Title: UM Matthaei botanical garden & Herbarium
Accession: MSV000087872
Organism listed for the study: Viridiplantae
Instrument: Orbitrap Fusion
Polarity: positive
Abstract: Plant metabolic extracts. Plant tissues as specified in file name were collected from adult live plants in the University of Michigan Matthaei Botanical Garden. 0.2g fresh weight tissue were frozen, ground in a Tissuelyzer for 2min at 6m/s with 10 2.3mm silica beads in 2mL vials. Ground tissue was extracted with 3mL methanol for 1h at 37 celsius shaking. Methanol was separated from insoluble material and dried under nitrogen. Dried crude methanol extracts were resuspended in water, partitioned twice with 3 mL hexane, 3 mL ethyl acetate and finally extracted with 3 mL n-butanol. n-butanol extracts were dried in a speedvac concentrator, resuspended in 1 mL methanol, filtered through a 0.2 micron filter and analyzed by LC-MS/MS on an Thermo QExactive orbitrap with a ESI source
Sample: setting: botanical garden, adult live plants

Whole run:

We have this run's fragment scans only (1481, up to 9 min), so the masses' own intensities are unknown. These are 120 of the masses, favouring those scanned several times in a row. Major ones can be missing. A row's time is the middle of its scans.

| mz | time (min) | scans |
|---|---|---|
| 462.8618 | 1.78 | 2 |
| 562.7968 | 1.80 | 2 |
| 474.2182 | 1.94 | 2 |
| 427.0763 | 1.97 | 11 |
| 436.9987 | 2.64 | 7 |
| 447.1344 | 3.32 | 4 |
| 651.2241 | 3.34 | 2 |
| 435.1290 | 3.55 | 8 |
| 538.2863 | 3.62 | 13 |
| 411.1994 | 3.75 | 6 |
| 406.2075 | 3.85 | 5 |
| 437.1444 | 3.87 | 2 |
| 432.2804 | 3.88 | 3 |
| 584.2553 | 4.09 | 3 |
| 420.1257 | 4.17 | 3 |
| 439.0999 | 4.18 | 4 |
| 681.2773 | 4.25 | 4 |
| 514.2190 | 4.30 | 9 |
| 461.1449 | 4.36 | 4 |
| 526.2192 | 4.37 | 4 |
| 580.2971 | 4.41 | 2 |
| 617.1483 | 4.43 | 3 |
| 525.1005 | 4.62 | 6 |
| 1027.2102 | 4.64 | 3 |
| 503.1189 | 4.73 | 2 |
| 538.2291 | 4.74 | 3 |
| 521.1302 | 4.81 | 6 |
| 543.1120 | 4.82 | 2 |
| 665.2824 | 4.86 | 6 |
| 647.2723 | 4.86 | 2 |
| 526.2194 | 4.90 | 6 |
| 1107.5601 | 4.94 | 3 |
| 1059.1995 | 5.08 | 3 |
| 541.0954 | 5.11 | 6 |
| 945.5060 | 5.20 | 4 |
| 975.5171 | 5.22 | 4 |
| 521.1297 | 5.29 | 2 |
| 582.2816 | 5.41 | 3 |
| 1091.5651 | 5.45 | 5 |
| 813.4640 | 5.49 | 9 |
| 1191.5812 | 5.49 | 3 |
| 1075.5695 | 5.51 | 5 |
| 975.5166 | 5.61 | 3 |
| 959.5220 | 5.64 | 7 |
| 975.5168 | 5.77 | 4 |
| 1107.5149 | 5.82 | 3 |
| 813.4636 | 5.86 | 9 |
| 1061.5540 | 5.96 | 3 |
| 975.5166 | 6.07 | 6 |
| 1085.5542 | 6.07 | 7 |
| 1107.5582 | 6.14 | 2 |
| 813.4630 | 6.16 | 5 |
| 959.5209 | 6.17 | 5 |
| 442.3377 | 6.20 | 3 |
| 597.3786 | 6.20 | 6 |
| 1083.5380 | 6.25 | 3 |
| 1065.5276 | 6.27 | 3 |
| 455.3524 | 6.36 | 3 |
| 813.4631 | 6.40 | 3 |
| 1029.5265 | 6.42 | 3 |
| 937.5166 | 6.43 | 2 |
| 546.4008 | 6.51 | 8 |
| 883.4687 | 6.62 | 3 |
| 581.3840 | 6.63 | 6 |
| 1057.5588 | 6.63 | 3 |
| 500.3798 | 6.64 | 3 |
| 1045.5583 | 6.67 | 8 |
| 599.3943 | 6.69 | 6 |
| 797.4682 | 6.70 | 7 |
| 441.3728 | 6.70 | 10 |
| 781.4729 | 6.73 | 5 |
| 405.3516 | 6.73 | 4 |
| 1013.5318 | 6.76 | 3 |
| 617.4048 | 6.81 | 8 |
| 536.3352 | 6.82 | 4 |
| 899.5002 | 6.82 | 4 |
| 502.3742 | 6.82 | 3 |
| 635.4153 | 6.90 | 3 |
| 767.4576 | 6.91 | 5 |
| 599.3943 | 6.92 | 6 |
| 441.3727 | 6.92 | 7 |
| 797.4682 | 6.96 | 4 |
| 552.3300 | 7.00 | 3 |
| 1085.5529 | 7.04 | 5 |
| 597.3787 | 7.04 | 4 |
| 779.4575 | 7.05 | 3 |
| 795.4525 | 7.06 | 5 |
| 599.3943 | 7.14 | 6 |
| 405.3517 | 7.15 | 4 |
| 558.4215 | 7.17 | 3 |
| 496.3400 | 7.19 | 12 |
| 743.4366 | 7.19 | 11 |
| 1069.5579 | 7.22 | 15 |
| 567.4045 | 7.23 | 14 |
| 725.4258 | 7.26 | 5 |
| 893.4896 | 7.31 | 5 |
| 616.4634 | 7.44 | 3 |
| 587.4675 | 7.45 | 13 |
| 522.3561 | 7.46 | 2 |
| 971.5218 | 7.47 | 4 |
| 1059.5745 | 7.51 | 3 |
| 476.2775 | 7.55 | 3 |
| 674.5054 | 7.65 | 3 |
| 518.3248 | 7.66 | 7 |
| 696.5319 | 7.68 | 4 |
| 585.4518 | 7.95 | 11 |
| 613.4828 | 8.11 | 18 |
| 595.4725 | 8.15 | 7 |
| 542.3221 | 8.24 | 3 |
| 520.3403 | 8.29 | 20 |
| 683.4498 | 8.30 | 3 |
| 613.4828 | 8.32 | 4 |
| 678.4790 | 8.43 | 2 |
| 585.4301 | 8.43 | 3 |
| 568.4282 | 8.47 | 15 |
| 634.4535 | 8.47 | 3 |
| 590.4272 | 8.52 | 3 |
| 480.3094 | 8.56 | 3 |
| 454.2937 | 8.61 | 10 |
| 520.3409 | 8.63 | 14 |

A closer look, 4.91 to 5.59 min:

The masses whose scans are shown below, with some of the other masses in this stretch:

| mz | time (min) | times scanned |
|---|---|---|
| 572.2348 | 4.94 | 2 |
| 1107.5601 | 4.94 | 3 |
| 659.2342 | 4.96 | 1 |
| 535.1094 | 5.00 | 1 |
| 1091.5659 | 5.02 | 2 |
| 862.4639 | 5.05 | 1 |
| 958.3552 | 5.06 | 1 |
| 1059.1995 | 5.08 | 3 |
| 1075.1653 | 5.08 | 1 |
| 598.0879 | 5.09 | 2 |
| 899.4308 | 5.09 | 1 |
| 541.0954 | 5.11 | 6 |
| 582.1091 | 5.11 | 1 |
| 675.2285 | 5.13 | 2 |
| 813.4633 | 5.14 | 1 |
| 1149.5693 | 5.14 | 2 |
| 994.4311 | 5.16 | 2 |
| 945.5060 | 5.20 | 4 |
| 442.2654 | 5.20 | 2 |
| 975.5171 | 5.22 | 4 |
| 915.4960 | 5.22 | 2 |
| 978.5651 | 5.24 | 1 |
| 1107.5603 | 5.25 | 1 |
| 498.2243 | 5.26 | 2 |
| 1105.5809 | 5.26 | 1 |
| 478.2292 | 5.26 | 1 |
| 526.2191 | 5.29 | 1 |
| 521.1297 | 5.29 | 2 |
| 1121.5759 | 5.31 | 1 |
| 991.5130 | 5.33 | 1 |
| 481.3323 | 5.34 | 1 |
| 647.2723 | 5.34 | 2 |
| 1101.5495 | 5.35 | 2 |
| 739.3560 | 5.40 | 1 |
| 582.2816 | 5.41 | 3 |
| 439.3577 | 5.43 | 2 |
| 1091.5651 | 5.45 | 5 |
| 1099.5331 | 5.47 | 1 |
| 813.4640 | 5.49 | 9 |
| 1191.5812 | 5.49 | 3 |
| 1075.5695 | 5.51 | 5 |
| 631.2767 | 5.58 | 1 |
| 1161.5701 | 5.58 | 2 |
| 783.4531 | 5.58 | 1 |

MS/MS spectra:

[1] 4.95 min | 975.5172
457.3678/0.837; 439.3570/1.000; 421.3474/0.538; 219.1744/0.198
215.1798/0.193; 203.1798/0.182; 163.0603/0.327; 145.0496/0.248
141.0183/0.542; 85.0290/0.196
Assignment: Ion C48H79O20+, likely [M+H]+ of C48H78O20; structure open. Confidence 0.93.
Peaks:
- m/z 85.0290 C4H5O2+
- m/z 141.0183 C6H5O4+
- m/z 145.0496 C6H9O4+
- m/z 163.0603 C6H11O5+
- m/z 203.1798 C15H23+
- m/z 215.1798 C16H23+
- m/z 219.1744 C15H23O+
- m/z 421.3474 C30H45O+
- m/z 439.3570 C30H47O2+
- m/z 457.3678 C30H49O3+

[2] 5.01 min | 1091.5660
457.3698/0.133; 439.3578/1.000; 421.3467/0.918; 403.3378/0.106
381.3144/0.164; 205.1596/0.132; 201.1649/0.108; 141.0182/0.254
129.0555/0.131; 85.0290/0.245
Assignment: Ion C53H87O23+, likely [M+H]+ of C53H86O23; structure open. Confidence 0.98.
Peaks:
- m/z 85.0290 C4H5O2+
- m/z 129.0555 C6H9O3+
- m/z 141.0182 C6H5O4+
- m/z 205.1596 C14H21O+
- m/z 403.3378 C30H43+
- m/z 421.3467 C30H45O+
- m/z 439.3578 C30H47O2+
- m/z 457.3698 C30H49O3+
Possible structures for C53H86O23 [M+H]+ (probability):
- Kudzusaponin SA3, CC1OC(OC2C(OC3C(OC4CCC5(C)C(CCC6(C)C5CC=C5C7CC(C)(C)C(O)C(OC8OCC(O)C(O)C8O)C7(C)CCC56C)C4(C)CO)OC(C(=O)O)C(O)C3O)OC(CO)C(O)C2O)C(O)C(O)C1O 0.15
- CC1OC(OC2C(OC3C(OC4CCC5(C)C(CCC6(C)C5CC=C5C7CC(C)(C)C(OC8OCC(O)C(O)C8O)C(O)C7(C)CCC56C)C4(C)CO)OC(C(=O)O)C(O)C3O)OC(CO)C(O)C2O)C(O)C(O)C1O 0.03
- none of these 0.82

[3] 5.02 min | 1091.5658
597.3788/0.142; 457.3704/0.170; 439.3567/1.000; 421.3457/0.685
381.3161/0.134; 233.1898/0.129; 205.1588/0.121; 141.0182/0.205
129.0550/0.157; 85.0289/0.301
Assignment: Ion C53H87O23+, likely [M+H]+ of C53H86O23; structure open. Confidence 0.97.
Peaks:
- m/z 85.0289 C4H5O2+
- m/z 129.0550 C6H9O3+
- m/z 141.0182 C6H5O4+
- m/z 205.1588 C14H21O+
- m/z 233.1898 C16H25O+
- m/z 381.3161 C27H41O+
- m/z 439.3567 C30H47O2+
- m/z 457.3704 C30H49O3+
Possible structures for C53H86O23 [M+H]+ (probability):
- Kudzusaponin SA3, CC1OC(OC2C(OC3C(OC4CCC5(C)C(CCC6(C)C5CC=C5C7CC(C)(C)C(O)C(OC8OCC(O)C(O)C8O)C7(C)CCC56C)C4(C)CO)OC(C(=O)O)C(O)C3O)OC(CO)C(O)C2O)C(O)C(O)C1O 0.15
- CC1OC(OC2C(OC3C(OC4CCC5(C)C(CCC6(C)C5CC=C5C7CC(C)(C)C(OC8OCC(O)C(O)C8O)C(O)C7(C)CCC56C)C4(C)CO)OC(C(=O)O)C(O)C3O)OC(CO)C(O)C2O)C(O)C(O)C1O 0.03
- none of these 0.82

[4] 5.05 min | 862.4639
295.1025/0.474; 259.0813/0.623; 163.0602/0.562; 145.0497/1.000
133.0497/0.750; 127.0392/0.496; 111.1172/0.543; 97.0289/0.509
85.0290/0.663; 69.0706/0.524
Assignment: Tentative composition C38H72NO20+. Confidence 0.54.
Peaks:
- m/z 69.0706 C5H9+
- m/z 85.0290 C4H5O2+
- m/z 97.0289 C5H5O2+
- m/z 111.1172 C8H15+
- m/z 127.0392 C6H7O3+
- m/z 133.0497 C5H9O4+
- m/z 145.0497 C6H9O4+
- m/z 163.0602 C6H11O5+
- m/z 259.0813 C11H15O7+
- m/z 295.1025 C11H19O9+

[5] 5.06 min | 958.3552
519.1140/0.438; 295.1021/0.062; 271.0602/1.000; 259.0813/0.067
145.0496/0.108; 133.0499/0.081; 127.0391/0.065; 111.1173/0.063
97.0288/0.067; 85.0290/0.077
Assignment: By mass alone: 111.1173 C8H15+, 97.0288 C5H5O2+, 85.0290 C4H5O2+. No formula scored well. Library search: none.

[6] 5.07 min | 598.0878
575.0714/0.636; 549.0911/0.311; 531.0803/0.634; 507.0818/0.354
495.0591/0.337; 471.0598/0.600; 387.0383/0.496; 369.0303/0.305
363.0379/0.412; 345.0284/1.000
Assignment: No formula scored well. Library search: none.

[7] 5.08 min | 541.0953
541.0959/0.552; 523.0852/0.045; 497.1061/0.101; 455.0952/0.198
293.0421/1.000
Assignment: Composition C24H22NaO13+; not identified further. Confidence 0.97.
Peaks:
- m/z 293.0421 C15H10NaO5+
- m/z 455.0952 C21H20NaO10+
- m/z 497.1061 C23H22NaO11+
- m/z 523.0852 C24H20NaO12+
- m/z 541.0959 C24H22NaO13+ (precursor)

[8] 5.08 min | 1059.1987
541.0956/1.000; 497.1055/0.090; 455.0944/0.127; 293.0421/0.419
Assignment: Composition C48H44NaO26+; not identified further. Much of the strong signal is not assigned to this ion.

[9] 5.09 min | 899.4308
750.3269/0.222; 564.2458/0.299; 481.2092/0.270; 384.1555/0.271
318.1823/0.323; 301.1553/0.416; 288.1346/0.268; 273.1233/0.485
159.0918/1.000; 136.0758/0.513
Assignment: Tentative composition C46H59N8O11+. Confidence 0.83.
Peaks:
- m/z 136.0758 C8H10NO+
- m/z 159.0918 C10H11N2+
- m/z 273.1233 C15H17N2O3+
- m/z 288.1346 C15H18N3O3+
- m/z 301.1553 C17H21N2O3+
- m/z 318.1823 C17H24N3O3+
- m/z 384.1555 C20H22N3O5+

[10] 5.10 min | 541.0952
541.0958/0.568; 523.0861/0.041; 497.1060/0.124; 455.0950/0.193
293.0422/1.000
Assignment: [M+Na]+ of C24H22O13; probably O=C(O)CC(=O)OCC1OC(Oc2cc(O)c3c(=O)cc(-c4ccc(O)cc4)oc3c2)C(O)C(O)C1O or a near isomer. Confidence 0.83.
Peaks:
- m/z 293.0422 C15H10NaO5+
- m/z 455.0950 C21H20NaO10+
- m/z 497.1060 C23H22NaO11+
- m/z 523.0861 C24H20NaO12+
- m/z 541.0958 C24H22NaO13+ (precursor)
Possible structures for C24H22O13 [M+Na]+ (probability):
- O=C(O)CC(=O)OCC1OC(Oc2cc(O)c3c(=O)cc(-c4ccc(O)cc4)oc3c2)C(O)C(O)C1O 0.16
- Malonylgenistin, O=C(O)CC(=O)OCC1OC(Oc2cc(O)c3c(=O)c(-c4ccc(O)cc4)coc3c2)C(O)C(O)C1O 0.06
- none of these 0.78

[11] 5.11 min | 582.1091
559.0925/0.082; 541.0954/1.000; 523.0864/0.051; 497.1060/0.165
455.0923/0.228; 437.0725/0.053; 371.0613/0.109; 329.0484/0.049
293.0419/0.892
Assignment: Formula candidates: C16H30N3O16P2+, score 0.10. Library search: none.

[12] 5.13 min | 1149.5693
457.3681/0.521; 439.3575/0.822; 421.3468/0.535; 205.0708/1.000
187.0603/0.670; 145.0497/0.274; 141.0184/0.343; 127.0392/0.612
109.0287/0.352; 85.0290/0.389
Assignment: Tentatively CC(=O)OC1C(OC2OC(C)C(O)C(O)C2O)C(C)(C)CC2C3=CCC4C5(C)CCC(OC6OC(C(=O)O)C(O)C(OC7OC(CO)C(O)C7O)C6OC6OC(CO)C(O)C(O)C6O)C(C)(C)C5CCC4(C)C3(C)CC(O)C21CO or a related isomer (C55H88O25, [M+H]+). Confidence 0.51.
Peaks:
- m/z 85.0290 C4H5O2+
- m/z 109.0287 C6H5O2+
- m/z 127.0392 C6H7O3+
- m/z 141.0184 C6H5O4+
- m/z 145.0497 C6H9O4+
- m/z 187.0603 C8H11O5+
- m/z 205.0708 C8H13O6+
- m/z 421.3468 C30H45O+
- m/z 439.3575 C30H47O2+
- m/z 457.3681 C30H49O3+

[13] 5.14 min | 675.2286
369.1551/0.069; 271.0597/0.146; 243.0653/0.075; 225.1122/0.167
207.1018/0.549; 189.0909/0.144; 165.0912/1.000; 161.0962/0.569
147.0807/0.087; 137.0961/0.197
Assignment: Ion C33H39O15+, likely [M+H]+ of C33H38O15; structure open. Confidence 0.87.
Peaks:
- m/z 137.0961 C9H13O+
- m/z 147.0807 C10H11O+
- m/z 161.0962 C11H13O+
- m/z 165.0912 C10H13O2+
- m/z 189.0909 C12H13O2+
- m/z 207.1018 C12H15O3+
- m/z 225.1122 C12H17O4+
- m/z 243.0653 C14H11O4+
- m/z 271.0597 C15H11O5+
- m/z 369.1551 C18H25O8+

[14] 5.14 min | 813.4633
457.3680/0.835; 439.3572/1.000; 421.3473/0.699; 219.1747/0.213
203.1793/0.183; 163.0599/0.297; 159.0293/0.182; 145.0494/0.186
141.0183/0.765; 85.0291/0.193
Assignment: Tentatively Kudzusaponin SA1, CC1(C)CC2C3=CCC4C5(C)CCC(OC6OC(C(=O)O)C(O)C(O)C6OC6OC(CO)C(O)C(O)C6O)C(C)(CO)C5CCC4(C)C3(C)CCC2(C)C(O)C1O or a related isomer (C42H68O15, [M+H]+). Confidence 0.52.
Peaks:
- m/z 85.0291 C4H5O2+
- m/z 141.0183 C6H5O4+
- m/z 145.0494 C6H9O4+
- m/z 159.0293 C6H7O5+
- m/z 163.0599 C6H11O5+
- m/z 203.1793 C15H23+
- m/z 219.1747 C15H23O+
- m/z 421.3473 C30H45O+
- m/z 439.3572 C30H47O2+
- m/z 457.3680 C30H49O3+
Possible structures for C42H68O15 [M+H]+ (probability):
- Kudzusaponin SA1, CC1(C)CC2C3=CCC4C5(C)CCC(OC6OC(C(=O)O)C(O)C(O)C6OC6OC(CO)C(O)C(O)C6O)C(C)(CO)C5CCC4(C)C3(C)CCC2(C)C(O)C1O 0.35
- CC1(CO)CCC2(CO)C(O)CC3(C)C(=CCC4C5(C)CCC(OC6OC(C(=O)O)C(O)C(OC7OC(CO)C(O)C(O)C7O)C6O)C(C)(C)C5CCC43C)C2C1 0.04
- CC1(CO)CC(O)C2(C)CCC3(C)C(=CCC4C5(C)CCC(OC6OC(C(=O)O)C(O)C(O)C6OC6OC(CO)C(O)C(O)C6O)C(C)(CO)C5CCC43C)C2C1 0.04
- none of these 0.57

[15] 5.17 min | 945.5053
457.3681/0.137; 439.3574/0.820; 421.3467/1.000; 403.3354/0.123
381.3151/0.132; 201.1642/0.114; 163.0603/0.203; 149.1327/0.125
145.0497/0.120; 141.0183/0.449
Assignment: Ion C47H77O19+, likely [M+H]+ of C47H76O19; structure open. Confidence 0.99.
Peaks:
- m/z 141.0183 C6H5O4+
- m/z 145.0497 C6H9O4+
- m/z 163.0603 C6H11O5+
- m/z 381.3151 C27H41O+
- m/z 403.3354 C30H43+
- m/z 421.3467 C30H45O+
- m/z 439.3574 C30H47O2+
- m/z 457.3681 C30H49O3+
Possible structures for C47H76O19 [M+H]+ (probability):
- Kudzusaponin SA2, CC1(C)CC2C3=CCC4C5(C)CCC(OC6OC(C(=O)O)C(O)C(O)C6OC6OC(CO)C(O)C(O)C6O)C(C)(CO)C5CCC4(C)C3(C)CCC2(C)C(OC2OCC(O)C(O)C2O)C1O 0.25
- CC1(C)CC2C3=CCC4C5(C)CCC(OC6OC(C(=O)O)C(O)C(O)C6O)C(C)(CO)C5CCC4(C)C3(C)CCC2(C)C(OC2OCC(O)C(OC3OC(CO)C(O)C(O)C3O)C2O)C1O 0.04
- none of these 0.71

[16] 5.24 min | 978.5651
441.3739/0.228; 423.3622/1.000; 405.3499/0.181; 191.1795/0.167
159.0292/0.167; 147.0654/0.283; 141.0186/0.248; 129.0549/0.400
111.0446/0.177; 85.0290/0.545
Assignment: Tentative composition C48H84NO19+. Confidence 0.59.
Peaks:
- m/z 85.0290 C4H5O2+
- m/z 111.0446 C6H7O2+
- m/z 129.0549 C6H9O3+
- m/z 141.0186 C6H5O4+
- m/z 147.0654 C6H11O4+
- m/z 159.0292 C6H7O5+
- m/z 191.1795 C14H23+
- m/z 423.3622 C30H47O+
- m/z 441.3739 C30H49O2+

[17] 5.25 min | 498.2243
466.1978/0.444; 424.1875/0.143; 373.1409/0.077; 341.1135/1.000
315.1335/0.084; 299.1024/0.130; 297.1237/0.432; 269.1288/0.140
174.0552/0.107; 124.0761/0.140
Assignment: Tentative composition C26H32N3O7+. Confidence 0.70.
Peaks:
- m/z 124.0761 C7H10NO+
- m/z 174.0552 C10H8NO2+
- m/z 269.1288 C16H17N2O2+
- m/z 297.1237 C17H17N2O3+
- m/z 299.1024 C16H15N2O4+
- m/z 315.1335 C17H19N2O4+
- m/z 341.1135 C18H17N2O5+
- m/z 373.1409 C19H21N2O6+
- m/z 424.1875 C23H26N3O5+
- m/z 466.1978 C25H28N3O6+

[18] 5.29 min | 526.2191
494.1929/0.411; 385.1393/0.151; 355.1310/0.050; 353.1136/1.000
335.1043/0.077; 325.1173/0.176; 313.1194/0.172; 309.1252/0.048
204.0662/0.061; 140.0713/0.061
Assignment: Tentative composition C27H32N3O8+. Confidence 0.51.
Peaks:
- m/z 140.0713 C7H10NO2+
- m/z 204.0662 C11H10NO3+
- m/z 309.1252 C18H17N2O3+
- m/z 313.1194 C17H17N2O4+
- m/z 325.1173 C15H19NO7+•
- m/z 335.1043 C19H15N2O4+
- m/z 353.1136 C19H17N2O5+
- m/z 355.1310 C19H19N2O5+
- m/z 385.1393 C20H21N2O6+
- m/z 494.1929 C26H28N3O7+

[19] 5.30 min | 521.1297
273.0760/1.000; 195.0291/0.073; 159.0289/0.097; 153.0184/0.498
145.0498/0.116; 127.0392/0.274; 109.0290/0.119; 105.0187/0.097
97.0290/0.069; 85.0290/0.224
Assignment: Ion C24H25O13+, likely [M+H]+ of C24H24O13; structure open. Confidence 0.89. Class: Flavonoids.
Peaks:
- m/z 85.0290 C4H5O2+
- m/z 97.0290 C5H5O2+
- m/z 105.0187 C3H5O4+
- m/z 109.0290 C6H5O2+
- m/z 127.0392 C6H7O3+
- m/z 145.0498 C6H9O4+
- m/z 153.0184 C7H5O4+
- m/z 159.0289 C6H7O5+
- m/z 195.0291 C9H7O5+
- m/z 273.0760 C15H13O5+
Possible structures for C24H24O13 [M+H]+ (probability):
- O=C(O)CC(=O)OCC1OC(Oc2cc(O)c3c(c2)OC(c2ccc(O)cc2)CC3=O)C(O)C(O)C1O 0.48
- O=C(O)CC(=O)OCC1OC(Oc2ccc(C3CC(=O)c4c(O)cc(O)cc4O3)cc2)C(O)C(O)C1O (in silico) 0.04
- none of these 0.48

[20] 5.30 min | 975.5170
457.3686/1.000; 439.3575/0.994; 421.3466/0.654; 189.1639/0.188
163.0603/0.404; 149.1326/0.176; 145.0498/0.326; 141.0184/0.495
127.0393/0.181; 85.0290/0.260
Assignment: Ion C48H79O20+, likely [M+H]+ of C48H78O20; structure open. Confidence 0.93.
Peaks:
- m/z 85.0290 C4H5O2+
- m/z 127.0393 C6H7O3+
- m/z 141.0184 C6H5O4+
- m/z 145.0498 C6H9O4+
- m/z 163.0603 C6H11O5+
- m/z 189.1639 C14H21+
- m/z 421.3466 C30H45O+
- m/z 439.3575 C30H47O2+
- m/z 457.3686 C30H49O3+

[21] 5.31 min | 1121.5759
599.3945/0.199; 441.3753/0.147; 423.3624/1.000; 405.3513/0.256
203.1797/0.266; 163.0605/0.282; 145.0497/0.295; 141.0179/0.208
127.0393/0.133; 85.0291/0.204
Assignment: Ion C54H89O24+, likely [M+H]+ of C54H88O24; structure open. Confidence 0.86.
Peaks:
- m/z 85.0291 C4H5O2+
- m/z 127.0393 C6H7O3+
- m/z 141.0179 C6H5O4+
- m/z 145.0497 C6H9O4+
- m/z 163.0605 C6H11O5+
- m/z 203.1797 C15H23+
- m/z 405.3513 C30H45+
- m/z 423.3624 C30H47O+
- m/z 441.3753 C30H49O2+

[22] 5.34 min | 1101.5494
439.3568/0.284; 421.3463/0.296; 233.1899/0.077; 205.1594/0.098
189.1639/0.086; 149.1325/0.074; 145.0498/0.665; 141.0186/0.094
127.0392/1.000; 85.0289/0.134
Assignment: Tentatively CC1(C)CCC2(C(=O)OC3OC(CO)C(O)C(O)C3O)CCC3(C)C(=CCC4C5(C)CCC(OC6OC(C(=O)O)C(O)C(O)C6OC6OC(CO)C(OC7OC(CO)C(O)C(O)C7O)C(O)C6O)C(C)(C)C5CCC43C)C2C1 or a related isomer (C54H86O24, [M+H-H2O]+). Confidence 0.50.
Peaks:
- m/z 85.0289 C4H5O2+
- m/z 127.0392 C6H7O3+
- m/z 141.0186 C6H5O4+
- m/z 145.0498 C6H9O4+
- m/z 189.1639 C14H21+
- m/z 205.1594 C14H21O+
- m/z 233.1899 C16H25O+
- m/z 421.3463 C30H45O+
- m/z 439.3568 C30H47O2+

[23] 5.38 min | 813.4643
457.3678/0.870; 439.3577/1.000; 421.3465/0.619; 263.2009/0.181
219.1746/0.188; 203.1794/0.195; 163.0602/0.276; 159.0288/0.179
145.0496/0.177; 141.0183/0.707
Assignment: Tentatively Kudzusaponin SA1, CC1(C)CC2C3=CCC4C5(C)CCC(OC6OC(C(=O)O)C(O)C(O)C6OC6OC(CO)C(O)C(O)C6O)C(C)(CO)C5CCC4(C)C3(C)CCC2(C)C(O)C1O or a related isomer (C42H68O15, [M+H]+). Confidence 0.52.
Peaks:
- m/z 141.0183 C6H5O4+
- m/z 145.0496 C6H9O4+
- m/z 159.0288 C6H7O5+
- m/z 163.0602 C6H11O5+
- m/z 203.1794 C15H23+
- m/z 219.1746 C15H23O+
- m/z 263.2009 C17H27O2+
- m/z 421.3465 C30H45O+
- m/z 439.3577 C30H47O2+
- m/z 457.3678 C30H49O3+
Possible structures for C42H68O15 [M+H]+ (probability):
- Kudzusaponin SA1, CC1(C)CC2C3=CCC4C5(C)CCC(OC6OC(C(=O)O)C(O)C(O)C6OC6OC(CO)C(O)C(O)C6O)C(C)(CO)C5CCC4(C)C3(C)CCC2(C)C(O)C1O 0.35
- CC1(CO)CCC2(CO)C(O)CC3(C)C(=CCC4C5(C)CCC(OC6OC(C(=O)O)C(O)C(OC7OC(CO)C(O)C(O)C7O)C6O)C(C)(C)C5CCC43C)C2C1 0.04
- CC1(CO)CC(O)C2(C)CCC3(C)C(=CCC4C5(C)CCC(OC6OC(C(=O)O)C(O)C(O)C6OC6OC(CO)C(O)C(O)C6O)C(C)(CO)C5CCC43C)C2C1 0.04
- none of these 0.57

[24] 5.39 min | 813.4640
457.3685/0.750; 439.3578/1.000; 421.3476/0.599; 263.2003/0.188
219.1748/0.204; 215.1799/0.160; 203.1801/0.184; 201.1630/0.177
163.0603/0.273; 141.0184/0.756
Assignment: Tentatively Kudzusaponin SA1, CC1(C)CC2C3=CCC4C5(C)CCC(OC6OC(C(=O)O)C(O)C(O)C6OC6OC(CO)C(O)C(O)C6O)C(C)(CO)C5CCC4(C)C3(C)CCC2(C)C(O)C1O or a related isomer (C42H68O15, [M+H]+). Confidence 0.52.
Peaks:
- m/z 141.0184 C6H5O4+
- m/z 163.0603 C6H11O5+
- m/z 203.1801 C15H23+
- m/z 215.1799 C16H23+
- m/z 219.1748 C15H23O+
- m/z 263.2003 C17H27O2+
- m/z 421.3476 C30H45O+
- m/z 439.3578 C30H47O2+
- m/z 457.3685 C30H49O3+
Possible structures for C42H68O15 [M+H]+ (probability):
- Kudzusaponin SA1, CC1(C)CC2C3=CCC4C5(C)CCC(OC6OC(C(=O)O)C(O)C(O)C6OC6OC(CO)C(O)C(O)C6O)C(C)(CO)C5CCC4(C)C3(C)CCC2(C)C(O)C1O 0.35
- CC1(CO)CCC2(CO)C(O)CC3(C)C(=CCC4C5(C)CCC(OC6OC(C(=O)O)C(O)C(OC7OC(CO)C(O)C(O)C7O)C6O)C(C)(C)C5CCC43C)C2C1 0.04
- CC1(CO)CC(O)C2(C)CCC3(C)C(=CCC4C5(C)CCC(OC6OC(C(=O)O)C(O)C(O)C6OC6OC(CO)C(O)C(O)C6O)C(C)(CO)C5CCC43C)C2C1 0.04
- none of these 0.57

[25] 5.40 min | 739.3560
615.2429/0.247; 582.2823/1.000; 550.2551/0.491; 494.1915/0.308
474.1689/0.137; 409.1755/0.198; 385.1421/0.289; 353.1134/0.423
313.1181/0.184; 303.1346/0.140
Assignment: Tentative composition C35H56NaO15+. This scan alone may not settle the call.

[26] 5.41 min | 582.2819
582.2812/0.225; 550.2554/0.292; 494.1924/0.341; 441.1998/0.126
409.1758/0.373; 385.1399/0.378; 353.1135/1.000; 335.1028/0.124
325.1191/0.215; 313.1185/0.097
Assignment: Losses from the precursor: CH4O to 550.2554. Formula candidates: C31H40N3O8+, score 0.16. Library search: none.

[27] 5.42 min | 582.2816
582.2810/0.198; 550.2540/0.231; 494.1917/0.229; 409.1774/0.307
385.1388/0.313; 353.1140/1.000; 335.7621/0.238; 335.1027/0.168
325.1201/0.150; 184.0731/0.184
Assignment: Tentative composition C31H40N3O8+. Another ion of the same compound would help confirm this. Confidence 0.56.
Peaks:
- m/z 325.1201 C18H17N2O4+
- m/z 335.1027 C19H15N2O4+
- m/z 353.1140 C19H17N2O5+
- m/z 409.1774 C23H25N2O5+
- m/z 494.1917 C26H28N3O7+
- m/z 550.2540 C30H36N3O7+
- m/z 582.2810 C31H40N3O8+ (precursor)

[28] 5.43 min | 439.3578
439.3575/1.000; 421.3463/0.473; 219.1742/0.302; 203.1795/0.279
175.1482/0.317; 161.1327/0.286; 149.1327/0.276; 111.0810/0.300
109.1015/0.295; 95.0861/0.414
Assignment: Composition C30H47O2+; not identified further. Confidence 1.00. Class: Prenol lipids. May be an in-source fragment.
Peaks:
- m/z 95.0861 C7H11+
- m/z 109.1015 C8H13+
- m/z 111.0810 C7H11O+
- m/z 161.1327 C12H17+
- m/z 175.1482 C13H19+
- m/z 203.1795 C15H23+
- m/z 219.1742 C15H23O+
- m/z 421.3463 C30H45O+
- m/z 439.3575 C30H47O2+ (precursor)

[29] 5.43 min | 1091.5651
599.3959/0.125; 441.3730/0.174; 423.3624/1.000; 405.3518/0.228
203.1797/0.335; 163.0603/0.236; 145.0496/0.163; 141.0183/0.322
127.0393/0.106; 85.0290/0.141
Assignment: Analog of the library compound (CC1(C)CC2C3=CCC4C5(C)CCC(OC6OC(C(=O)O)C(O)C(O)C6OC6OC(CO)C(O)C(O)C6O)C(C)(CO)C5CCC4(C)C3(C)CCC2(C)C(OC2OCC(O)C(OC3OC(CO)C(O)C(O)C3O)C2O)C1O); mass difference -15.9949, -O. Ion C53H87O23+, neutral C53H86O23. Likely change: one oxygen fewer (a deoxy form). The link is tentative.
Peaks:
- m/z 85.0290 C4H5O2+
- m/z 127.0393 C6H7O3+
- m/z 141.0183 C6H5O4+
- m/z 145.0496 C6H9O4+
- m/z 163.0603 C6H11O5+
- m/z 203.1797 C15H23+
- m/z 405.3518 C30H45+
- m/z 423.3624 C30H47O+
- m/z 441.3730 C30H49O2+

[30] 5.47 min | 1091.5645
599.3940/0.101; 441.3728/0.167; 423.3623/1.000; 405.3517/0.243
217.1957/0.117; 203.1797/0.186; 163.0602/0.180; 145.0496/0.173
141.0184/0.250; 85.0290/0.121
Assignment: CC1(C)CC2C3=CCC4C5(C)CCC(OC6OC(C(=O)O)C(O)C(O)C6OC6OC(CO)C(O)C(O)C6OC6OC(CO)C(O)C(O)C6O)C(C)(CO)C5CCC4(C)C3(C)CCC2(C)CC1OC1OCC(O)C(O)C1O or a close isomer (C53H86O23, [M+H]+). Confidence 0.92.
Peaks:
- m/z 85.0290 C4H5O2+
- m/z 141.0184 C6H5O4+
- m/z 145.0496 C6H9O4+
- m/z 163.0602 C6H11O5+
- m/z 203.1797 C15H23+
- m/z 217.1957 C16H25+
- m/z 405.3517 C30H45+
- m/z 423.3623 C30H47O+
- m/z 441.3728 C30H49O2+

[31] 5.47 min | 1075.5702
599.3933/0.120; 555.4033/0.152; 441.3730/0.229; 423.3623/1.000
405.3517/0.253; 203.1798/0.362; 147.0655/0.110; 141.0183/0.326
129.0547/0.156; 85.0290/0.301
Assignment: [M+H]+ of C53H86O22; probably CC1OC(OC2CC(C)(C)CC3C4=CCC5C6(C)CCC(OC7OC(C(=O)O)C(O)C(O)C7OC7OC(CO)C(O)C(O)C7OC7OCC(O)C(O)C7O)C(C)(CO)C6CCC5(C)C4(C)CCC23C)C(O)C(O)C1O or a near isomer. Confidence 0.82.
Peaks:
- m/z 85.0290 C4H5O2+
- m/z 129.0547 C6H9O3+
- m/z 141.0183 C6H5O4+
- m/z 147.0655 C6H11O4+
- m/z 203.1798 C15H23+
- m/z 405.3517 C30H45+
- m/z 423.3623 C30H47O+
- m/z 441.3730 C30H49O2+
- m/z 599.3933 C36H55O7+

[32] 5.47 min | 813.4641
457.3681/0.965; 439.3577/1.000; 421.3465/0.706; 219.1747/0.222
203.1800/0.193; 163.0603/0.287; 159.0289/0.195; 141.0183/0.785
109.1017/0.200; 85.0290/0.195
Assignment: Tentatively Kudzusaponin SA1, CC1(C)CC2C3=CCC4C5(C)CCC(OC6OC(C(=O)O)C(O)C(O)C6OC6OC(CO)C(O)C(O)C6O)C(C)(CO)C5CCC4(C)C3(C)CCC2(C)C(O)C1O or a related isomer (C42H68O15, [M+H]+). Confidence 0.52.
Peaks:
- m/z 85.0290 C4H5O2+
- m/z 109.1017 C8H13+
- m/z 141.0183 C6H5O4+
- m/z 159.0289 C6H7O5+
- m/z 163.0603 C6H11O5+
- m/z 203.1800 C15H23+
- m/z 219.1747 C15H23O+
- m/z 421.3465 C30H45O+
- m/z 439.3577 C30H47O2+
- m/z 457.3681 C30H49O3+
Possible structures for C42H68O15 [M+H]+ (probability):
- Kudzusaponin SA1, CC1(C)CC2C3=CCC4C5(C)CCC(OC6OC(C(=O)O)C(O)C(O)C6OC6OC(CO)C(O)C(O)C6O)C(C)(CO)C5CCC4(C)C3(C)CCC2(C)C(O)C1O 0.35
- CC1(CO)CCC2(CO)C(O)CC3(C)C(=CCC4C5(C)CCC(OC6OC(C(=O)O)C(O)C(OC7OC(CO)C(O)C(O)C7O)C6O)C(C)(C)C5CCC43C)C2C1 0.04
- CC1(CO)CC(O)C2(C)CCC3(C)C(=CCC4C5(C)CCC(OC6OC(C(=O)O)C(O)C(O)C6OC6OC(CO)C(O)C(O)C6O)C(C)(CO)C5CCC43C)C2C1 0.04
- none of these 0.57

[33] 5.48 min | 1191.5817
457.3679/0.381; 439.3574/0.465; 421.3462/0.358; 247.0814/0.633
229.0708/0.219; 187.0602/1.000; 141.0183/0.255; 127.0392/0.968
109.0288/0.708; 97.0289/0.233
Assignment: Composition C57H91O26+; not identified further. Confidence 0.98. Class: Organooxygen compounds.
Peaks:
- m/z 97.0289 C5H5O2+
- m/z 109.0288 C6H5O2+
- m/z 127.0392 C6H7O3+
- m/z 141.0183 C6H5O4+
- m/z 187.0602 C8H11O5+
- m/z 229.0708 C10H13O6+
- m/z 247.0814 C10H15O7+
- m/z 421.3462 C30H45O+
- m/z 439.3574 C30H47O2+
- m/z 457.3679 C30H49O3+

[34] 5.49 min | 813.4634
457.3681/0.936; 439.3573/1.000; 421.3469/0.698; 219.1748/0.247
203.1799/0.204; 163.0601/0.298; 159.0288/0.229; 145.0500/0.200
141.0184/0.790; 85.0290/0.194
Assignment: Tentatively Kudzusaponin SA1, CC1(C)CC2C3=CCC4C5(C)CCC(OC6OC(C(=O)O)C(O)C(O)C6OC6OC(CO)C(O)C(O)C6O)C(C)(CO)C5CCC4(C)C3(C)CCC2(C)C(O)C1O or a related isomer (C42H68O15, [M+H]+). Confidence 0.52.
Peaks:
- m/z 85.0290 C4H5O2+
- m/z 141.0184 C6H5O4+
- m/z 145.0500 C6H9O4+
- m/z 159.0288 C6H7O5+
- m/z 163.0601 C6H11O5+
- m/z 203.1799 C15H23+
- m/z 219.1748 C15H23O+
- m/z 421.3469 C30H45O+
- m/z 439.3573 C30H47O2+
- m/z 457.3681 C30H49O3+
Possible structures for C42H68O15 [M+H]+ (probability):
- Kudzusaponin SA1, CC1(C)CC2C3=CCC4C5(C)CCC(OC6OC(C(=O)O)C(O)C(O)C6OC6OC(CO)C(O)C(O)C6O)C(C)(CO)C5CCC4(C)C3(C)CCC2(C)C(O)C1O 0.16
- none of these 0.84

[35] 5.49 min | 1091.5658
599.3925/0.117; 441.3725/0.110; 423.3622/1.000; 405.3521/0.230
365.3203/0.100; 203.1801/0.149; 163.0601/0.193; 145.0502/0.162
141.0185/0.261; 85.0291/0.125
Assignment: [M+H]+ of C53H86O23; probably CC1(C)CC2C3=CCC4C5(C)CCC(OC6OC(C(=O)O)C(O)C(O)C6OC6OC(CO)C(O)C(O)C6OC6OC(CO)C(O)C(O)C6O)C(C)(CO)C5CCC4(C)C3(C)CCC2(C)CC1OC1OCC(O)C(O)C1O or a near isomer. Confidence 0.90.
Peaks:
- m/z 85.0291 C4H5O2+
- m/z 141.0185 C6H5O4+
- m/z 145.0502 C6H9O4+
- m/z 163.0601 C6H11O5+
- m/z 203.1801 C15H23+
- m/z 365.3203 C27H41+
- m/z 405.3521 C30H45+
- m/z 423.3622 C30H47O+
- m/z 441.3725 C30H49O2+

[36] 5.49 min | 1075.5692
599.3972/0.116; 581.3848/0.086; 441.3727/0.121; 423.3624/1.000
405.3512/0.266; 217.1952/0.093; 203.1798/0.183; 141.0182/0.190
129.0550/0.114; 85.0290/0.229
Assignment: [M+H]+ of C53H86O22; probably CC1OC(OC2CC(C)(C)CC3C4=CCC5C6(C)CCC(OC7OC(C(=O)O)C(O)C(O)C7OC7OC(CO)C(O)C(O)C7OC7OCC(O)C(O)C7O)C(C)(CO)C6CCC5(C)C4(C)CCC23C)C(O)C(O)C1O or a near isomer. Confidence 0.83.
Peaks:
- m/z 85.0290 C4H5O2+
- m/z 129.0550 C6H9O3+
- m/z 141.0182 C6H5O4+
- m/z 203.1798 C15H23+
- m/z 217.1952 C16H25+
- m/z 405.3512 C30H45+
- m/z 423.3624 C30H47O+
- m/z 441.3727 C30H49O2+
- m/z 599.3972 C36H55O7+

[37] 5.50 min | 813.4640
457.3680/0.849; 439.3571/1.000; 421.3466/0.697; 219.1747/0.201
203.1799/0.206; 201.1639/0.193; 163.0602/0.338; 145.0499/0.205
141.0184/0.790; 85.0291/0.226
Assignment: Tentatively Kudzusaponin SA1, CC1(C)CC2C3=CCC4C5(C)CCC(OC6OC(C(=O)O)C(O)C(O)C6OC6OC(CO)C(O)C(O)C6O)C(C)(CO)C5CCC4(C)C3(C)CCC2(C)C(O)C1O or a related isomer (C42H68O15, [M+H]+). Confidence 0.52.
Peaks:
- m/z 85.0291 C4H5O2+
- m/z 141.0184 C6H5O4+
- m/z 145.0499 C6H9O4+
- m/z 163.0602 C6H11O5+
- m/z 203.1799 C15H23+
- m/z 219.1747 C15H23O+
- m/z 421.3466 C30H45O+
- m/z 439.3571 C30H47O2+
- m/z 457.3680 C30H49O3+
Possible structures for C42H68O15 [M+H]+ (probability):
- Kudzusaponin SA1, CC1(C)CC2C3=CCC4C5(C)CCC(OC6OC(C(=O)O)C(O)C(O)C6OC6OC(CO)C(O)C(O)C6O)C(C)(CO)C5CCC4(C)C3(C)CCC2(C)C(O)C1O 0.16
- none of these 0.84

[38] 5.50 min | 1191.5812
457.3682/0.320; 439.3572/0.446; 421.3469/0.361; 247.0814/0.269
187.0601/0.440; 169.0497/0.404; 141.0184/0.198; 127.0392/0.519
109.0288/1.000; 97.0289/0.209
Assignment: Composition C57H91O26+; not identified further. Confidence 0.98. Class: Organooxygen compounds.
Peaks:
- m/z 97.0289 C5H5O2+
- m/z 109.0288 C6H5O2+
- m/z 127.0392 C6H7O3+
- m/z 141.0184 C6H5O4+
- m/z 169.0497 C8H9O4+
- m/z 187.0601 C8H11O5+
- m/z 247.0814 C10H15O7+
- m/z 421.3469 C30H45O+
- m/z 439.3572 C30H47O2+
- m/z 457.3682 C30H49O3+

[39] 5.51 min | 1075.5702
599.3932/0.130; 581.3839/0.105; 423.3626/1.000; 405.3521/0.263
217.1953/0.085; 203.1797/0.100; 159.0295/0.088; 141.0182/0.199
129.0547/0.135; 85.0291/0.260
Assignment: [M+H]+ of C53H86O22; probably CC1OC(OC2CC(C)(C)CC3C4=CCC5C6(C)CCC(OC7OC(C(=O)O)C(O)C(O)C7OC7OC(CO)C(O)C(O)C7OC7OCC(O)C(O)C7O)C(C)(CO)C6CCC5(C)C4(C)CCC23C)C(O)C(O)C1O or a near isomer. Confidence 0.79.
Peaks:
- m/z 85.0291 C4H5O2+
- m/z 129.0547 C6H9O3+
- m/z 141.0182 C6H5O4+
- m/z 159.0295 C6H7O5+
- m/z 203.1797 C15H23+
- m/z 217.1953 C16H25+
- m/z 405.3521 C30H45+
- m/z 423.3626 C30H47O+
- m/z 599.3932 C36H55O7+

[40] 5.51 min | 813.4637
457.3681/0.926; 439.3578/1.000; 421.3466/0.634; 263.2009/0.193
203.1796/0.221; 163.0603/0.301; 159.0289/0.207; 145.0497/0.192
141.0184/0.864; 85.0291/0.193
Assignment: Tentatively Kudzusaponin SA1, CC1(C)CC2C3=CCC4C5(C)CCC(OC6OC(C(=O)O)C(O)C(O)C6OC6OC(CO)C(O)C(O)C6O)C(C)(CO)C5CCC4(C)C3(C)CCC2(C)C(O)C1O or a related isomer (C42H68O15, [M+H]+). Confidence 0.52.
Peaks:
- m/z 85.0291 C4H5O2+
- m/z 141.0184 C6H5O4+
- m/z 145.0497 C6H9O4+
- m/z 159.0289 C6H7O5+
- m/z 163.0603 C6H11O5+
- m/z 203.1796 C15H23+
- m/z 263.2009 C17H27O2+
- m/z 421.3466 C30H45O+
- m/z 439.3578 C30H47O2+
- m/z 457.3681 C30H49O3+
Possible structures for C42H68O15 [M+H]+ (probability):
- Kudzusaponin SA1, CC1(C)CC2C3=CCC4C5(C)CCC(OC6OC(C(=O)O)C(O)C(O)C6OC6OC(CO)C(O)C(O)C6O)C(C)(CO)C5CCC4(C)C3(C)CCC2(C)C(O)C1O 0.16
- none of these 0.84

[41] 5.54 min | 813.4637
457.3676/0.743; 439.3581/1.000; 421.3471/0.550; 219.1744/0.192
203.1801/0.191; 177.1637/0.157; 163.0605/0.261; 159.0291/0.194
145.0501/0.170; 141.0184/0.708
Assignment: Tentatively Kudzusaponin SA1, CC1(C)CC2C3=CCC4C5(C)CCC(OC6OC(C(=O)O)C(O)C(O)C6OC6OC(CO)C(O)C(O)C6O)C(C)(CO)C5CCC4(C)C3(C)CCC2(C)C(O)C1O or a related isomer (C42H68O15, [M+H]+). Confidence 0.52.
Peaks:
- m/z 141.0184 C6H5O4+
- m/z 145.0501 C6H9O4+
- m/z 159.0291 C6H7O5+
- m/z 163.0605 C6H11O5+
- m/z 177.1637 C13H21+
- m/z 203.1801 C15H23+
- m/z 219.1744 C15H23O+
- m/z 421.3471 C30H45O+
- m/z 439.3581 C30H47O2+
- m/z 457.3676 C30H49O3+
Possible structures for C42H68O15 [M+H]+ (probability):
- Kudzusaponin SA1, CC1(C)CC2C3=CCC4C5(C)CCC(OC6OC(C(=O)O)C(O)C(O)C6OC6OC(CO)C(O)C(O)C6O)C(C)(CO)C5CCC4(C)C3(C)CCC2(C)C(O)C1O 0.16
- none of these 0.84

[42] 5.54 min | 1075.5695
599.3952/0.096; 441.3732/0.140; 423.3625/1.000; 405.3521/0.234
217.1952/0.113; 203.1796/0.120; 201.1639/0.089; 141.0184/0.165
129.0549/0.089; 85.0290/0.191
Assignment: [M+H]+ of C53H86O22; probably CC1OC(OC2CC(C)(C)CC3C4=CCC5C6(C)CCC(OC7OC(C(=O)O)C(O)C(O)C7OC7OC(CO)C(O)C(O)C7OC7OCC(O)C(O)C7O)C(C)(CO)C6CCC5(C)C4(C)CCC23C)C(O)C(O)C1O or a near isomer. Confidence 0.83.
Peaks:
- m/z 85.0290 C4H5O2+
- m/z 129.0549 C6H9O3+
- m/z 141.0184 C6H5O4+
- m/z 203.1796 C15H23+
- m/z 217.1952 C16H25+
- m/z 405.3521 C30H45+
- m/z 423.3625 C30H47O+
- m/z 441.3732 C30H49O2+
- m/z 599.3952 C36H55O7+

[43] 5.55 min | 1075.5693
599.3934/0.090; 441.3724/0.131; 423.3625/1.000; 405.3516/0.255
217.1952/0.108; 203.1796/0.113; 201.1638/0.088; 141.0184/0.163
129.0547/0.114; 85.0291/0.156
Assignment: [M+H]+ of C53H86O22; probably CC1OC(OC2CC(C)(C)CC3C4=CCC5C6(C)CCC(OC7OC(C(=O)O)C(O)C(O)C7OC7OC(CO)C(O)C(O)C7OC7OCC(O)C(O)C7O)C(C)(CO)C6CCC5(C)C4(C)CCC23C)C(O)C(O)C1O or a near isomer. Confidence 0.83.
Peaks:
- m/z 85.0291 C4H5O2+
- m/z 129.0547 C6H9O3+
- m/z 141.0184 C6H5O4+
- m/z 203.1796 C15H23+
- m/z 217.1952 C16H25+
- m/z 405.3516 C30H45+
- m/z 423.3625 C30H47O+
- m/z 441.3724 C30H49O2+
- m/z 599.3934 C36H55O7+

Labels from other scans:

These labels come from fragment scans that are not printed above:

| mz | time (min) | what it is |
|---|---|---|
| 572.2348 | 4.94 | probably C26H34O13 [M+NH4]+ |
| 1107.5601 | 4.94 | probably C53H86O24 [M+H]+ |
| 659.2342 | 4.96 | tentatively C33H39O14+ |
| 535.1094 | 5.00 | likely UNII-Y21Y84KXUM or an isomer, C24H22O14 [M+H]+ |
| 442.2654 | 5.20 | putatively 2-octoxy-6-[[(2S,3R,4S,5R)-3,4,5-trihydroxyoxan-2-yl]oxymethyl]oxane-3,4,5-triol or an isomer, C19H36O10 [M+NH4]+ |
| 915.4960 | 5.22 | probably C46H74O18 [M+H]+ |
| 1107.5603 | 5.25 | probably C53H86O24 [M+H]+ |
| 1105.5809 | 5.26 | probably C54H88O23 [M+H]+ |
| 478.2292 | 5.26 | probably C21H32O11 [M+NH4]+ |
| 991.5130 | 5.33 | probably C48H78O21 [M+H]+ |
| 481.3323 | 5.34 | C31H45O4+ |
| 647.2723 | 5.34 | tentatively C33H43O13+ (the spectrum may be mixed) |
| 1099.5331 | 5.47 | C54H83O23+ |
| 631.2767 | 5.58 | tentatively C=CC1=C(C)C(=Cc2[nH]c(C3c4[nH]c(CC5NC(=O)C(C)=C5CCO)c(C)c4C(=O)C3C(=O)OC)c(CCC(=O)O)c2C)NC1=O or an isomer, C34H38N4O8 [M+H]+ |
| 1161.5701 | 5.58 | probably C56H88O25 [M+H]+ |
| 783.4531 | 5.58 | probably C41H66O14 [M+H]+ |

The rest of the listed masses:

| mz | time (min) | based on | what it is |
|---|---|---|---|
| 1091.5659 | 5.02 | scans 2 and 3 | probably C53H86O23 [M+H]+ |
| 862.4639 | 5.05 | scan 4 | tentatively C38H72NO20+ |
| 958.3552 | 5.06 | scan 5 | not assigned |
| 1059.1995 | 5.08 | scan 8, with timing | probably [2M+Na]+ of the molecule that gives 541.0954 (C24H22O13) |
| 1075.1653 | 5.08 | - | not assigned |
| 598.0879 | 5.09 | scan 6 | not assigned |
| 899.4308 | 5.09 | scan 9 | tentatively C46H59N8O11+ |
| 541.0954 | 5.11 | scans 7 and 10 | likely O=C(O)CC(=O)OCC1OC(Oc2cc(O)c3c(=O)cc(-c4ccc(O)cc4)oc3c2)C(O)C(O)C1O or an isomer, C24H22O13 [M+Na]+ |
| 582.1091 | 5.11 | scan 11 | not assigned |
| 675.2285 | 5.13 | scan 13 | probably C33H38O15 [M+H]+ |
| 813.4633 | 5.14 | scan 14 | tentatively Kudzusaponin SA1 or an isomer, C42H68O15 [M+H]+ |
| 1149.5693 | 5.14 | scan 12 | tentatively CC(=O)OC1C(OC2OC(C)C(O)C(O)C2O)C(C)(C)CC2C3=CCC4C5(C)CCC(OC6OC(C(=O)O)C(O)C(OC7OC(CO)C(O)C7O)C6OC6OC(CO)C(O)C(O)C6O)C(C)(C)C5CCC4(C)C3(C)CC(O)C21CO or an isomer, C55H88O25 [M+H]+ |
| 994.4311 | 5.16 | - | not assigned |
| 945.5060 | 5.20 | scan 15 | probably C47H76O19 [M+H]+ |
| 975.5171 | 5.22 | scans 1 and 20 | probably C48H78O20 [M+H]+ |
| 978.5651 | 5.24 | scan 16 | tentatively C48H84NO19+ |
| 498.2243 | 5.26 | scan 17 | tentatively C26H32N3O7+ |
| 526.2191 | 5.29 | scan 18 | tentatively C27H32N3O8+ |
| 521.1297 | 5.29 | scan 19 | probably C24H24O13 [M+H]+ |
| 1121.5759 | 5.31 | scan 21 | probably C54H88O24 [M+H]+ |
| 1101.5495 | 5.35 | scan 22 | tentatively CC1(C)CCC2(C(=O)OC3OC(CO)C(O)C(O)C3O)CCC3(C)C(=CCC4C5(C)CCC(OC6OC(C(=O)O)C(O)C(O)C6OC6OC(CO)C(OC7OC(CO)C(O)C(O)C7O)C(O)C6O)C(C)(C)C5CCC43C)C2C1 or an isomer, C54H86O24 [M+H-H2O]+ |
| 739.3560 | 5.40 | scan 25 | tentatively C35H56NaO15+ |
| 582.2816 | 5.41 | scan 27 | tentatively C31H40N3O8+ |
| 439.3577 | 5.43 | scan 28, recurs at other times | C30H47O2+ (perhaps background, or a peak's tail) |
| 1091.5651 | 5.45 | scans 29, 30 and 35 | CC1(C)CC2C3=CCC4C5(C)CCC(OC6OC(C(=O)O)C(O)C(O)C6OC6OC(CO)C(O)C(O)C6OC6OC(CO)C(O)C(O)C6O)C(C)(CO)C5CCC4(C)C3(C)CCC2(C)CC1OC1OCC(O)C(O)C1O or an isomer, C53H86O23 [M+H]+ |
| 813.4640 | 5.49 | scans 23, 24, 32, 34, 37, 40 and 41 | tentatively Kudzusaponin SA1 or an isomer, C42H68O15 [M+H]+ |
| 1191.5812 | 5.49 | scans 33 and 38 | C57H91O26+ |
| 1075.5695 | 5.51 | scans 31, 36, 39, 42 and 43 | likely CC1OC(OC2CC(C)(C)CC3C4=CCC5C6(C)CCC(OC7OC(C(=O)O)C(O)C(O)C7OC7OC(CO)C(O)C(O)C7OC7OCC(O)C(O)C7O)C(C)(CO)C6CCC5(C)C4(C)CCC23C)C(O)C(O)C1O or an isomer, C53H86O22 [M+H]+ |

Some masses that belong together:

- At 5.11 min, 2 masses probably come from one molecule, likely O=C(O)CC(=O)OCC1OC(Oc2cc(O)c3c(=O)cc(-c4ccc(O)cc4)oc3c2)C(O)C(O)C1O or an isomer (C24H22O13): 541.0954 [M+Na]+ and 1059.1995 [2M+Na]+.